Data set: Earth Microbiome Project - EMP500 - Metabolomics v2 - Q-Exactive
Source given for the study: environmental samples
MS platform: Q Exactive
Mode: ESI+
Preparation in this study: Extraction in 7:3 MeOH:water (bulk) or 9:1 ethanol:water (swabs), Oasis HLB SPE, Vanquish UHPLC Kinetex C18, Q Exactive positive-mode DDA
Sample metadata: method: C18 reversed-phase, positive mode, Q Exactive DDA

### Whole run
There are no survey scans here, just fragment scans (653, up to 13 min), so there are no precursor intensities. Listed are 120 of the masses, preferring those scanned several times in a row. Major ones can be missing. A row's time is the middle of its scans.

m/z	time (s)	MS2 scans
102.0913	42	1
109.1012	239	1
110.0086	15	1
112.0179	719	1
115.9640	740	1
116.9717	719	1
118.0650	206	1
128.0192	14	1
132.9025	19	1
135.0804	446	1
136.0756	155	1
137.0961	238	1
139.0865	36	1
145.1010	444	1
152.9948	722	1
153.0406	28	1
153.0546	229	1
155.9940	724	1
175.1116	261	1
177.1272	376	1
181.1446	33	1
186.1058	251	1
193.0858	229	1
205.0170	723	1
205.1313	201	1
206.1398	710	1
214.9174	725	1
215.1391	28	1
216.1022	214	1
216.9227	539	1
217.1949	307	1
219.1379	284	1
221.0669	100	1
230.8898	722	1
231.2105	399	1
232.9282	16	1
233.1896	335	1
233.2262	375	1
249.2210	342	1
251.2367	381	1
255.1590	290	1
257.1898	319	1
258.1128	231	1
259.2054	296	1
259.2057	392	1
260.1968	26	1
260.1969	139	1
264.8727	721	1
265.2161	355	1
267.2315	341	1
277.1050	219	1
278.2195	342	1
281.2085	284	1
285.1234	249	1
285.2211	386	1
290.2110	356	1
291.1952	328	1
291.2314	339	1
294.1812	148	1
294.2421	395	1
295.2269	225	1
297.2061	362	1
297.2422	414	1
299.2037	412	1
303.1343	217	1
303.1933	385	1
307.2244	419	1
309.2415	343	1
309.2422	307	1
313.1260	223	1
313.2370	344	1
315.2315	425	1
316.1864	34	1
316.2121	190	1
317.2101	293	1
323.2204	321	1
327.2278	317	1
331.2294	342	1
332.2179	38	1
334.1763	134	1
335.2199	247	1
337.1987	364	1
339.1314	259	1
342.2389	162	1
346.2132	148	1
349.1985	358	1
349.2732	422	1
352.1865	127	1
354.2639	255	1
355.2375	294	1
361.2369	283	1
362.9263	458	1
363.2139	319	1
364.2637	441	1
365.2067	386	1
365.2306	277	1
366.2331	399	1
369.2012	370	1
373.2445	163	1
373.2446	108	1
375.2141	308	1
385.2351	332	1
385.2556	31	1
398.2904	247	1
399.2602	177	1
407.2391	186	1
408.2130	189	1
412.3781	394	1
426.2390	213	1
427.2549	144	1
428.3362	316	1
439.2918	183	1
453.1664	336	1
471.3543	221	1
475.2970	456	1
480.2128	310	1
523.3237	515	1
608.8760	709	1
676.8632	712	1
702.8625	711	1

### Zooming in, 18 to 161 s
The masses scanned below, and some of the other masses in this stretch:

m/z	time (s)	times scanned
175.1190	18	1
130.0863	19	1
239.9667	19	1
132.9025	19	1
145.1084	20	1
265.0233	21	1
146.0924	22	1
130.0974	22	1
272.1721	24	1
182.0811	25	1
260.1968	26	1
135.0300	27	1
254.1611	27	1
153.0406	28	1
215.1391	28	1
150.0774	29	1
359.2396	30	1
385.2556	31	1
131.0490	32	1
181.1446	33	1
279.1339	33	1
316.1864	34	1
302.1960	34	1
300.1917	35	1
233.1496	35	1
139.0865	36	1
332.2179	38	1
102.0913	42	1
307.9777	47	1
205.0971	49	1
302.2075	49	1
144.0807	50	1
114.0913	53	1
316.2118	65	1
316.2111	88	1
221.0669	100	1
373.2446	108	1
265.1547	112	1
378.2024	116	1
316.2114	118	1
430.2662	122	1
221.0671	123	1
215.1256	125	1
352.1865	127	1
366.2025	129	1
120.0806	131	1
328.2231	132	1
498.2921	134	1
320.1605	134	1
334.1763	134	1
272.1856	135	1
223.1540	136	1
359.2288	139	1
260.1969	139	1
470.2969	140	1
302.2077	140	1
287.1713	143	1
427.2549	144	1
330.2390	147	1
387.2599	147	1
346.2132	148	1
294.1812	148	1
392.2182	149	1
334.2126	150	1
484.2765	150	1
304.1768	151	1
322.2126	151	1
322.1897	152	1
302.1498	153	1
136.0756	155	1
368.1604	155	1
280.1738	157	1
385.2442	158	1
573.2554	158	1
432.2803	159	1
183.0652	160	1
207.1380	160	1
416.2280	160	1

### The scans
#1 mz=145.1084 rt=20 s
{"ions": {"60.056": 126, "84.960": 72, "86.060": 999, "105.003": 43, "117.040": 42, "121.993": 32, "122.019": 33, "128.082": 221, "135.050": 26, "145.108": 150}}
Losses from the precursor: NH3 to 128.082. Tentatively 4-guanidinobutanamide, NC(=O)CCCN=C(N)N (C5H12N4O, [M+H]+). The call may need more than this one scan.
Chance of each structure for C5H12N4O [M+H]+:
- 4-guanidinobutanamide, NC(=O)CCCN=C(N)N (57%)
- none of these (43%)

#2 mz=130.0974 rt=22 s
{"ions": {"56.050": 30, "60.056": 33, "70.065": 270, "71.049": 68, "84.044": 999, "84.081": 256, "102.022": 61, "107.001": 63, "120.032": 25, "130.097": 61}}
The ion is C5H12N3O+.
Chance of each structure for C5H11N3O [M+H]+:
- 4-guanidinobutanal, N=C(N)NCCCC=O (24%)
- 2-hydroxypyrrolidine-1-carboximidamide, N=C(N)N1CCCC1O (4%)
- none of these (72%)

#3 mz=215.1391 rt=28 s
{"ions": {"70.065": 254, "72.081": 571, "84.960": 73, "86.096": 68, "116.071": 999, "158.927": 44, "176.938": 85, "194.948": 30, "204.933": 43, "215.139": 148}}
Likely formula C10H18N2O3 ([M+H]+, ion C10H19N2O3+).
Chance of each structure for C10H18N2O3 [M+H]+:
- Valylproline, CC(C)C(N)C(=O)N1CCCC1C(=O)O (13%)
- 1-[(2S)-2-aminopentanoyl]pyrrolidine-2-carboxylic acid, CCCC(N)C(=O)N1CCCC1C(=O)O (in silico) (5%)
- none of these (82%)

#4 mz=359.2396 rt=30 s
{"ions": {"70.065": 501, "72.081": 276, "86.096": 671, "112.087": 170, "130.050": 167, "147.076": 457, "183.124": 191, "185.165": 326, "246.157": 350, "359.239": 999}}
Tentatively Arg-Ala-Ile, CCC(C)C(NC(=O)C(C)NC(=O)C(N)CCCN=C(N)N)C(=O)O or a related isomer (C15H30N6O4, [M+H]+). Likely class: Polypeptides.
Chance of each structure for C15H30N6O4 [M+H]+:
- Arg-Ala-Ile, CCC(C)C(NC(=O)C(C)NC(=O)C(N)CCCN=C(N)N)C(=O)O (27%)
- Arg-Ala-Leu, CC(C)CC(NC(=O)C(C)NC(=O)C(N)CCCN=C(N)N)C(=O)O (4%)
- none of these (69%)

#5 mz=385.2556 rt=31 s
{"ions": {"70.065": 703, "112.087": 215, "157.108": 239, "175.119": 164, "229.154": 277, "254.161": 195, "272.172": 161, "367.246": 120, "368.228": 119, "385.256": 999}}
Fragments: 254.161 C11H20N5O2+, 229.154 C11H21N2O3+, 175.119 C6H15N4O2+, 157.108 C6H13N4O+, 112.087 C5H10N3+, 70.065 C4H8N+. [M+H]+ of C17H32N6O4; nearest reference CC(CC)C(N)C(=O)N1CCCC1C(=O)NC(CCCN=C(N)N)C(=O)O, or a close isomer.

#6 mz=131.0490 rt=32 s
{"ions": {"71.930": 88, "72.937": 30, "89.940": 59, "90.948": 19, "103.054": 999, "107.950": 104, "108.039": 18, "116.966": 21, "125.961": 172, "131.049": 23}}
The ion is C9H7O+.
Chance of each structure for C9H8O2 [M+H-H2O]+:
- Cinnamic acid, O=C(O)C=Cc1ccccc1 (21%)
- none of these (79%)

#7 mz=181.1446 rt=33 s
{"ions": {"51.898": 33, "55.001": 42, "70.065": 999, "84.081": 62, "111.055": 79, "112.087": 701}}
Assigned ions: 112.087 C5H10N3+, 84.081 C5H10N+, 70.065 C4H8N+. Likely formula C9H16N4 ([M+H]+, ion C9H17N4+).

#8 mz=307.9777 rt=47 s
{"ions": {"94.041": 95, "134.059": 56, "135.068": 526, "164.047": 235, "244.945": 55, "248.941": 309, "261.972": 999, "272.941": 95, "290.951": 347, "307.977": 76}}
Likely metal adduct ion.

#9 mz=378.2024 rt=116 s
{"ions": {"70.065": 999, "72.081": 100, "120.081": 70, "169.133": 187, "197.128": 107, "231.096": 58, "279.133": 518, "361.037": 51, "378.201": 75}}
Peaks explained: 279.133 C14H19N2O4+, 70.065 C4H8N+. Tentatively Val-Pro-Tyr, CC(C)C(N)C(=O)N1CCCC1C(=O)NC(Cc1ccc(O)cc1)C(=O)O or a related isomer (C19H27N3O5, [M+H]+). Likely class: Carboxylic acids and derivatives.

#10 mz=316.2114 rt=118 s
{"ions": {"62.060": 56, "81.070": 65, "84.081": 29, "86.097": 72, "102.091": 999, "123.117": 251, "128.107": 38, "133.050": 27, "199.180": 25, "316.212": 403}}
Likely formula C16H29NO5 ([M+H]+, ion C16H30NO5+). Likely class: Fatty Acyls.
Chance of each structure for C16H29NO5 [M+H]+:
- COC(=O)CCC(=O)OCCN1C(C)(C)CC(O)CC1(C)C (11%)
- CC1(C)CC(OC(=O)CCCC(=O)O)CC(C)(C)N1CCO (in silico) (3%)
- COC(=O)CCC(=O)OC1CC(C)(C)N(CCO)C(C)(C)C1 (in silico) (3%)
- none of these (83%)

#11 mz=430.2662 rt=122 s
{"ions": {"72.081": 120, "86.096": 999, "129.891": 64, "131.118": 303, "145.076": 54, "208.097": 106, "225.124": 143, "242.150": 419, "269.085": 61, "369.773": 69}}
Likely formula C19H35N5O6 ([M+H]+, ion C19H36N5O6+). Likely class: Carboxylic acids and derivatives.
Chance of each structure for C19H35N5O6 [M+H]+:
- CC(C)CC(N)C(=O)NC(CCC(N)=O)C(=O)NC(C)C(=O)NC(C(=O)O)C(C)C (24%)
- CCC(C)C(N)C(=O)NC(CCC(N)=O)C(=O)NC(C)C(=O)NC(C(=O)O)C(C)C (in silico) (15%)
- none of these (61%)

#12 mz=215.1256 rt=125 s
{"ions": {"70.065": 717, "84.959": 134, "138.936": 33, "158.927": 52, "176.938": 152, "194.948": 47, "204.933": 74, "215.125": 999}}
Likely inorganic or metal-containing ion. This scan alone may not settle the call.

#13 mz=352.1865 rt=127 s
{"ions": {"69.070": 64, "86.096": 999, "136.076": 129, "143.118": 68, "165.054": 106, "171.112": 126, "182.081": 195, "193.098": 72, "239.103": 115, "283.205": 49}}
Fragments: 182.081 C9H12NO3+, 136.076 C8H10NO+, 86.096 C5H12N+. Likely formula C17H25N3O5 ([M+H]+, ion C17H26N3O5+).
Chance of each structure for C17H25N3O5 [M+H]+:
- Leu-Gly-Tyr, CC(C)CC(N)C(=O)NCC(=O)NC(Cc1ccc(O)cc1)C(=O)O (51%)
- Ile-Gly-Tyr, CCC(C)C(N)C(=O)NCC(=O)NC(Cc1ccc(O)cc1)C(=O)O (7%)
- Gly-Leu-Tyr, CC(C)CC(NC(=O)CN)C(=O)NC(Cc1ccc(O)cc1)C(=O)O (4%)
- none of these (38%)

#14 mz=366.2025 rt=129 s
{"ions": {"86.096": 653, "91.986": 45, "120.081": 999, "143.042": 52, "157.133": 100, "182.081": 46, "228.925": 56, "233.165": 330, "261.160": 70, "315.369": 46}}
Tentatively Phe-Leu-Ser, CC(C)CC(NC(=O)C(N)Cc1ccccc1)C(=O)NC(CO)C(=O)O or a related isomer (C18H27N3O5, [M+H]+).
Chance of each structure for C18H27N3O5 [M+H]+:
- Phe-Ile-Ser, CCC(C)C(NC(=O)C(N)Cc1ccccc1)C(=O)NC(CO)C(=O)O (17%)
- Phe-Leu-Ser, CC(C)CC(NC(=O)C(N)Cc1ccccc1)C(=O)NC(CO)C(=O)O (17%)
- Leu-Phe-Ser, CC(C)CC(N)C(=O)NC(Cc1ccccc1)C(=O)NC(CO)C(=O)O (3%)
- none of these (63%)

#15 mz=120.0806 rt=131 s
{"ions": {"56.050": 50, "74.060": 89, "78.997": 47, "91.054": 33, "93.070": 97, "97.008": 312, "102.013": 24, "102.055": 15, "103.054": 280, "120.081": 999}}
Losses from the precursor: NH3 to 103.054, HCN to 93.070. The ion is C8H10N+. Possibly formed in the source.

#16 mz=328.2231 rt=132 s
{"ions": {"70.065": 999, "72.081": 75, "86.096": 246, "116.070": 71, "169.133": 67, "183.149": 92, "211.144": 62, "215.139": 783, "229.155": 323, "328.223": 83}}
Likely formula C16H29N3O4 ([M+H]+, ion C16H30N3O4+).
Chance of each structure for C16H29N3O4 [M+H]+:
- Ile-Pro-Val, CCC(C)C(N)C(=O)N1CCCC1C(=O)NC(C(=O)O)C(C)C (28%)
- Leu-Pro-Val, CC(C)CC(N)C(=O)N1CCCC1C(=O)NC(C(=O)O)C(C)C (10%)
- CCC(C)C(NC(=O)C1CCCN1C(=O)C(N)C(C)C)C(=O)O (3%)
- none of these (59%)

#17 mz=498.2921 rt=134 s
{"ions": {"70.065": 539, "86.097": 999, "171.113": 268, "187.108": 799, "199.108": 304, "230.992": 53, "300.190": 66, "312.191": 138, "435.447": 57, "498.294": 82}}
Likely formula C23H39N5O7 ([M+H]+, ion C23H40N5O7+).

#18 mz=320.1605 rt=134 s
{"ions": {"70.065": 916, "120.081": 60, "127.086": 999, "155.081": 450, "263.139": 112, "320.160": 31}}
Peaks explained: 263.139 C14H19N2O3+, 155.081 C7H11N2O2+, 127.086 C6H11N2O+, 70.065 C4H8N+. [M+H]+ of C16H21N3O4; probably Gly-Pro-Phe, NCC(=O)N1CCCC1C(=O)NC(Cc1ccccc1)C(=O)O or a near isomer.

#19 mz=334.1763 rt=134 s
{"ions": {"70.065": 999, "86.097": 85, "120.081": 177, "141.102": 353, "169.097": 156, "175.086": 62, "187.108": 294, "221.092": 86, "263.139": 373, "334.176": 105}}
Fragments: 263.139 C14H19N2O3+, 70.065 C4H8N+. Tentatively Ala-Phe-Pro, CC(N)C(=O)NC(Cc1ccccc1)C(=O)N1CCCC1C(=O)O or a related isomer (C17H23N3O4, [M+H]+).
Chance of each structure for C17H23N3O4 [M+H]+:
- Ala-Phe-Pro, CC(N)C(=O)NC(Cc1ccccc1)C(=O)N1CCCC1C(=O)O (26%)
- Ala-Pro-Phe, CC(N)C(=O)N1CCCC1C(=O)NC(Cc1ccccc1)C(=O)O (22%)
- none of these (52%)

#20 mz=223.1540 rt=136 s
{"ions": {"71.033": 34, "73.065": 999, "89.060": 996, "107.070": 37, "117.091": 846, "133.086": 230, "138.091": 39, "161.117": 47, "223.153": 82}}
Assigned product ions: 117.091 C6H13O2+, 89.060 C4H9O2+, 73.065 C4H9O+. Likely 3,6,9,12-Tetraoxatetradecan-1-ol, CCOCCOCCOCCOCCO (C10H22O5, [M+H]+). Likely class: Organooxygen compounds.
Chance of each structure for C10H22O5 [M+H]+:
- 3,6,9,12-Tetraoxatetradecan-1-ol, CCOCCOCCOCCOCCO (80%)
- none of these (20%)

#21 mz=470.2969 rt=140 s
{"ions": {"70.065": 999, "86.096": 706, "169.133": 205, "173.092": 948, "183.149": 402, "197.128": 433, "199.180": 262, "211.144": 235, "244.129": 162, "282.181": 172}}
Likely formula C22H39N5O6 ([M+H]+, ion C22H40N5O6+). This scan alone may not settle the call.
Chance of each structure for C22H39N5O6 [M+H]+:
- CCC(C)C(NC(=O)C(N)CC(C)C)C(=O)N1CCCC1C(=O)NC(CCC(N)=O)C(=O)O (in silico) (6%)
- CCC(C)C(N)C(=O)NC(C(=O)N1CCCC1C(=O)NC(CCC(N)=O)C(=O)O)C(C)CC (in silico) (4%)
- none of these (90%)

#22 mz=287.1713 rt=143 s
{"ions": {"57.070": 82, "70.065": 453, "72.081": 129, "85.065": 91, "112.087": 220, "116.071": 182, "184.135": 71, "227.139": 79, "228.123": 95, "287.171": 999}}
Assigned ions: 112.087 C5H10N3+, 70.065 C4H8N+. Likely formula C12H22N4O4 ([M+H]+, ion C12H23N4O4+).

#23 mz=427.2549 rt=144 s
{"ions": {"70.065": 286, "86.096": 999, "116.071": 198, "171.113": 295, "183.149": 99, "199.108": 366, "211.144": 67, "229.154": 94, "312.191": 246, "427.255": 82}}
Peaks explained: 199.108 C9H15N2O3+, 171.113 C8H15N2O2+, 86.096 C5H12N+, 70.065 C4H8N+. Likely formula C20H34N4O6 ([M+H]+, ion C20H35N4O6+).
Chance of each structure for C20H34N4O6 [M+H]+:
- CCC(C)C(NC(=O)C1CCCN1C(=O)C(N)C(C)O)C(=O)N1CCCC1C(=O)O (in silico) (7%)
- CC(C)CC(NC(=O)C1CCCN1C(=O)C(N)C(C)O)C(=O)N1CCCC1C(=O)O (in silico) (6%)
- none of these (87%)

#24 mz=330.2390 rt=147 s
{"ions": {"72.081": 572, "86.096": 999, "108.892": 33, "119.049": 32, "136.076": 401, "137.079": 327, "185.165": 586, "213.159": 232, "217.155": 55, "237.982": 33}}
Fragments: 185.165 C10H21N2O+, 136.076 C8H10NO+, 86.096 C5H12N+, 72.081 C4H10N+. Likely formula C16H31N3O4 ([M+H]+, ion C16H32N3O4+).
Chance of each structure for C16H31N3O4 [M+H]+:
- Leu-Val-Val, CC(C)CC(N)C(=O)NC(C(=O)NC(C(=O)O)C(C)C)C(C)C (11%)
- Ile-Val-Val, CCC(C)C(N)C(=O)NC(C(=O)NC(C(=O)O)C(C)C)C(C)C (5%)
- Val-Ile-Val, CCC(C)C(NC(=O)C(N)C(C)C)C(=O)NC(C(=O)O)C(C)C (5%)
- Val-Leu-Val, CC(C)CC(NC(=O)C(N)C(C)C)C(=O)NC(C(=O)O)C(C)C (3%)
- none of these (76%)

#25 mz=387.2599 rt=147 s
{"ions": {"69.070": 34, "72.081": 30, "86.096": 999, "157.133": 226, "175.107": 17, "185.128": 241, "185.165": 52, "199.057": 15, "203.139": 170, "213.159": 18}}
Fragment formulas: 185.128 C9H17N2O2+, 157.133 C8H17N2O+, 86.096 C5H12N+. Likely formula C18H34N4O5 ([M+H]+, ion C18H35N4O5+). Likely class: Polypeptides.
Chance of each structure for C18H34N4O5 [M+H]+:
- CCC(C)C(N)C(=O)NC(C)C(=O)NC(C)C(=O)NC(C(=O)O)C(C)CC (5%)
- CC(C)CC(N)C(=O)NC(C)C(=O)NC(C)C(=O)NC(CC(C)C)C(=O)O (in silico) (4%)
- CC(C)CC(NC(=O)C(C)NC(=O)C(CC(C)C)NC(=O)C(C)N)C(=O)O (4%)
- none of these (87%)

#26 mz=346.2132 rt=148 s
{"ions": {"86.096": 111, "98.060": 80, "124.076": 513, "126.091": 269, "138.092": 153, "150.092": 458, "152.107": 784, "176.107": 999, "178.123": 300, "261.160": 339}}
Tentative composition C19H28N3O3+. This scan alone may not settle the call.

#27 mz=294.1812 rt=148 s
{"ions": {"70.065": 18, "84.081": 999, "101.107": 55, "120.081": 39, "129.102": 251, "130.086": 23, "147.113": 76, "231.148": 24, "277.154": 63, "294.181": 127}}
Assigned ions: 277.154 C15H21N2O3+, 147.113 C6H15N2O2+, 129.102 C6H13N2O+, 84.081 C5H10N+. Tentatively Lysylphenylalanine, NCCCCC(N)C(=O)NC(Cc1ccccc1)C(=O)O or a related isomer (C15H23N3O3, [M+H]+). Likely class: Carboxylic acids and derivatives.
Chance of each structure for C15H23N3O3 [M+H]+:
- Lysylphenylalanine, NCCCCC(N)C(=O)NC(Cc1ccccc1)C(=O)O (35%)
- phenylalanyllysine, NCCCCC(NC(=O)C(N)Cc1ccccc1)C(=O)O (6%)
- none of these (59%)

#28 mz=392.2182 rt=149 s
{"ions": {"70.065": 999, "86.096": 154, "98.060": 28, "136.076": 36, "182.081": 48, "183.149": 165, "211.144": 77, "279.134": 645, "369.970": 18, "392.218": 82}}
Peaks explained: 279.134 C14H19N2O4+, 70.065 C4H8N+. Tentatively Ile-Pro-Tyr, CCC(C)C(N)C(=O)N1CCCC1C(=O)NC(Cc1ccc(O)cc1)C(=O)O or a related isomer (C20H29N3O5, [M+H]+). Likely class: Carboxylic acids and derivatives.
Chance of each structure for C20H29N3O5 [M+H]+:
- Ile-Pro-Tyr, CCC(C)C(N)C(=O)N1CCCC1C(=O)NC(Cc1ccc(O)cc1)C(=O)O (29%)
- Leu-Pro-Tyr, CC(C)CC(N)C(=O)N1CCCC1C(=O)NC(Cc1ccc(O)cc1)C(=O)O (15%)
- none of these (56%)

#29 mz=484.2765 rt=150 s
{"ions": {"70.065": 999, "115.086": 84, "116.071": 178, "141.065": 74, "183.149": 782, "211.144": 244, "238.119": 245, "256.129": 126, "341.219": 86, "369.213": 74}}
Likely formula C22H37N5O7 ([M+H]+, ion C22H38N5O7+). Likely class: Polypeptides.

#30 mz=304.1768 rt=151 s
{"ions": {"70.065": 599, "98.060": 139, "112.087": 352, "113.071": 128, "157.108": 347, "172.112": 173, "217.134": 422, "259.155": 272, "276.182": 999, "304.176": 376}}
Losses from the precursor: CO to 276.182, CH3NO to 259.155. Tentatively N=C(N)NCCCC1NC(=O)C(Cc2ccccc2)NC1=O or a related isomer (C15H21N5O2, [M+H]+).
Chance of each structure for C15H21N5O2 [M+H]+:
- N=C(N)NCCCC1NC(=O)C(Cc2ccccc2)NC1=O (37%)
- none of these (63%)

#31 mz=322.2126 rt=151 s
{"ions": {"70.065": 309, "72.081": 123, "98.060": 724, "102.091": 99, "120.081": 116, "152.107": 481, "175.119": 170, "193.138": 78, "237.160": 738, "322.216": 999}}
Fragments with one fitting formula: 152.107 C9H14NO+, 120.081 C8H10N+, 98.060 C5H8NO+, 72.081 C4H10N+, 70.065 C4H8N+. Often a marker: 120.081 (phenylalanine immonium), 70.065 (proline immonium); isomers are possible. Candidate ion formulas, none certain: C17H28N3O3+, score 0.60. Top candidate: [M+H]+ of C17H27N3O3. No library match.

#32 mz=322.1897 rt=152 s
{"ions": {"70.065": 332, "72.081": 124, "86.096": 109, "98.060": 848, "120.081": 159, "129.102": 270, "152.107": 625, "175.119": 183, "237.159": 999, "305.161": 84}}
Fragments with one fitting formula: 152.107 C9H14NO+, 129.102 C6H13N2O+, 120.081 C8H10N+, 98.060 C5H8NO+, 70.065 C4H8N+. Often a marker: 120.081 (phenylalanine immonium), 70.065 (proline immonium); isomers are possible. Candidate ion formulas, none certain: C14H29ClN3O3+, score 0.10. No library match.

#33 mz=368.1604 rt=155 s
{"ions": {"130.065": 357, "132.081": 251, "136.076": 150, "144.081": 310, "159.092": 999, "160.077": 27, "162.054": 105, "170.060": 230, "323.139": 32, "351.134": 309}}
Losses from the precursor: NH3 to 351.134. [M+H]+ of C20H21N3O4; probably Tryptophyltyrosine, NC(Cc1c[nH]c2ccccc12)C(=O)NC(Cc1ccc(O)cc1)C(=O)O or a near isomer.

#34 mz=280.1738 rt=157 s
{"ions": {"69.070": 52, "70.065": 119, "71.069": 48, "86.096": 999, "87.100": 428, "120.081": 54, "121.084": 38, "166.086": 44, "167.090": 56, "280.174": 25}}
Likely formula C15H22N2O3 ([M+H]+, ion C15H23N2O3+). What was isolated is the M+1 isotope of that ion.

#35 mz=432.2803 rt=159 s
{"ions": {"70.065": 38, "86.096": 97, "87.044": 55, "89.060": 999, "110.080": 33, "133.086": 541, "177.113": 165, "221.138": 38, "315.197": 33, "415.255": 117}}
Losses from the precursor: NH3 to 415.255. Fragment formulas: 177.113 C8H17O4+, 133.086 C6H13O3+, 89.060 C4H9O2+. Likely Nonaethylene glycol, OCCOCCOCCOCCOCCOCCOCCOCCOCCO (C18H38O10, [M+NH4]+).
Chance of each structure for C18H38O10 [M+NH4]+:
- Nonaethylene glycol, OCCOCCOCCOCCOCCOCCOCCOCCOCCO (87%)
- none of these (13%)

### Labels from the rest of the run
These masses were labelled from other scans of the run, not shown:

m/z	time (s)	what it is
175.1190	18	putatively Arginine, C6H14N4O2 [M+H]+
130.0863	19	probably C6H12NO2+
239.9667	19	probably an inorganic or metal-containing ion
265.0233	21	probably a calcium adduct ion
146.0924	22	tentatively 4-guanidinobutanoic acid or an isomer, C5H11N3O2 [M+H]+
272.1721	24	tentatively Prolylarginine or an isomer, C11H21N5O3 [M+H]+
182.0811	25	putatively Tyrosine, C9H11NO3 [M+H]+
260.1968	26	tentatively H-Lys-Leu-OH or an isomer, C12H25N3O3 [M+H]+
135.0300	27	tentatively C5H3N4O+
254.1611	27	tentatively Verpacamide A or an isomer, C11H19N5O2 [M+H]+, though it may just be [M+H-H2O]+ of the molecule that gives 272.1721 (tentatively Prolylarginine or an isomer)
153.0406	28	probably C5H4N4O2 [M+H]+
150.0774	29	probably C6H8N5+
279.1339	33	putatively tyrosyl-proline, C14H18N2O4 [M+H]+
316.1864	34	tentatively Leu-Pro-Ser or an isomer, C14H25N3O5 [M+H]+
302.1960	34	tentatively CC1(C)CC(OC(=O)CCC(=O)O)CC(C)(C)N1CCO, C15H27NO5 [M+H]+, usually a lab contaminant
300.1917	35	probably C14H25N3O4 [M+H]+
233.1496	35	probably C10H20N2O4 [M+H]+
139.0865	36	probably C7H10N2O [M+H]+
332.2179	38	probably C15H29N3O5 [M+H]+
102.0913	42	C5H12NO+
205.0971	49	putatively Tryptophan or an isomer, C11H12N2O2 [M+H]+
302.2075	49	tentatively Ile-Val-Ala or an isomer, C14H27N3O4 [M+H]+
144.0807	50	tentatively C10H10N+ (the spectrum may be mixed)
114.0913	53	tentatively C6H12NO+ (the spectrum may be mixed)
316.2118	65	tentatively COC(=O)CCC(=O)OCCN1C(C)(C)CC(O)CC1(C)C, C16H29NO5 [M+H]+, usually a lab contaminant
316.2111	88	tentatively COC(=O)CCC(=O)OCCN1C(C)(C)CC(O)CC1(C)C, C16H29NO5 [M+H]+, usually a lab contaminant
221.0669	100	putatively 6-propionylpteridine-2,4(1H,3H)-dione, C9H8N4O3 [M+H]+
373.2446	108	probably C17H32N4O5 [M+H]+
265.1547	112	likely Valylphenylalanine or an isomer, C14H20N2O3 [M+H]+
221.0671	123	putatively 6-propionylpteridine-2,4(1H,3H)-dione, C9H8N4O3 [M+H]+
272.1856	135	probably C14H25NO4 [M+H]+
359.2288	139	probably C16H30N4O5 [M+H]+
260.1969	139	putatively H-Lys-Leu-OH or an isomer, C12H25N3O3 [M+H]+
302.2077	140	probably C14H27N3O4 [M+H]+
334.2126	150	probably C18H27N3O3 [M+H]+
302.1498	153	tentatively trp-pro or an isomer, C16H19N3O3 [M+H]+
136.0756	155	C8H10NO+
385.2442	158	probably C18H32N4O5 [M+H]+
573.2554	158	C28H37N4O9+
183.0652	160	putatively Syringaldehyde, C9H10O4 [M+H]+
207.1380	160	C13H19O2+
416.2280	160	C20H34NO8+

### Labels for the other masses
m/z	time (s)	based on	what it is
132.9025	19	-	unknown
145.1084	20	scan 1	tentatively 4-guanidinobutanamide, C5H12N4O [M+H]+
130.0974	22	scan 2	C5H12N3O+
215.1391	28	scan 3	probably C10H18N2O3 [M+H]+
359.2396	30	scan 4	tentatively Arg-Ala-Ile or an isomer, C15H30N6O4 [M+H]+
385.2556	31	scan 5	tentatively CCC(C)C(N)C(=O)N1CCCC1C(=O)NC(CCCN=C(N)N)C(=O)O or an isomer, C17H32N6O4 [M+H]+
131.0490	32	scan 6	C9H7O+
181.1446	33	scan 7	probably C9H16N4 [M+H]+
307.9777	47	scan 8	probably a metal adduct ion
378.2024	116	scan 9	tentatively Val-Pro-Tyr or an isomer, C19H27N3O5 [M+H]+
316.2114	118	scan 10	probably C16H29NO5 [M+H]+
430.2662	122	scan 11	probably C19H35N5O6 [M+H]+
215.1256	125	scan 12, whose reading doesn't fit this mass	unknown
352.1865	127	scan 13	probably C17H25N3O5 [M+H]+
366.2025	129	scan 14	tentatively Phe-Leu-Ser or an isomer, C18H27N3O5 [M+H]+
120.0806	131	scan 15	C8H10N+
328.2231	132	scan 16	probably C16H29N3O4 [M+H]+
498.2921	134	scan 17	probably C23H39N5O7 [M+H]+
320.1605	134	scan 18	likely Gly-Pro-Phe or an isomer, C16H21N3O4 [M+H]+
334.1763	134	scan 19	tentatively Ala-Phe-Pro or an isomer, C17H23N3O4 [M+H]+
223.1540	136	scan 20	likely 3,6,9,12-Tetraoxatetradecan-1-ol, C10H22O5 [M+H]+, usually a lab contaminant
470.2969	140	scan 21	probably C22H39N5O6 [M+H]+
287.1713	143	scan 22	probably C12H22N4O4 [M+H]+
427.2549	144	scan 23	probably C20H34N4O6 [M+H]+
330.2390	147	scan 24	probably C16H31N3O4 [M+H]+
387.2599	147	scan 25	probably C18H34N4O5 [M+H]+
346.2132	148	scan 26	tentatively C19H28N3O3+
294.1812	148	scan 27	tentatively Lysylphenylalanine or an isomer, C15H23N3O3 [M+H]+
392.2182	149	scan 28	tentatively Ile-Pro-Tyr or an isomer, C20H29N3O5 [M+H]+
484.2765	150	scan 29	probably C22H37N5O7 [M+H]+
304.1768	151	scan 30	tentatively N=C(N)NCCCC1NC(=O)C(Cc2ccccc2)NC1=O or an isomer, C15H21N5O2 [M+H]+
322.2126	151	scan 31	unknown
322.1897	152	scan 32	unknown
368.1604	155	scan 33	likely Tryptophyltyrosine or an isomer, C20H21N3O4 [M+H]+
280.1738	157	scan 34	perhaps an isotope peak of C15H23N2O3+
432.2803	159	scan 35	likely Nonaethylene glycol, C18H38O10 [M+NH4]+, usually a lab contaminant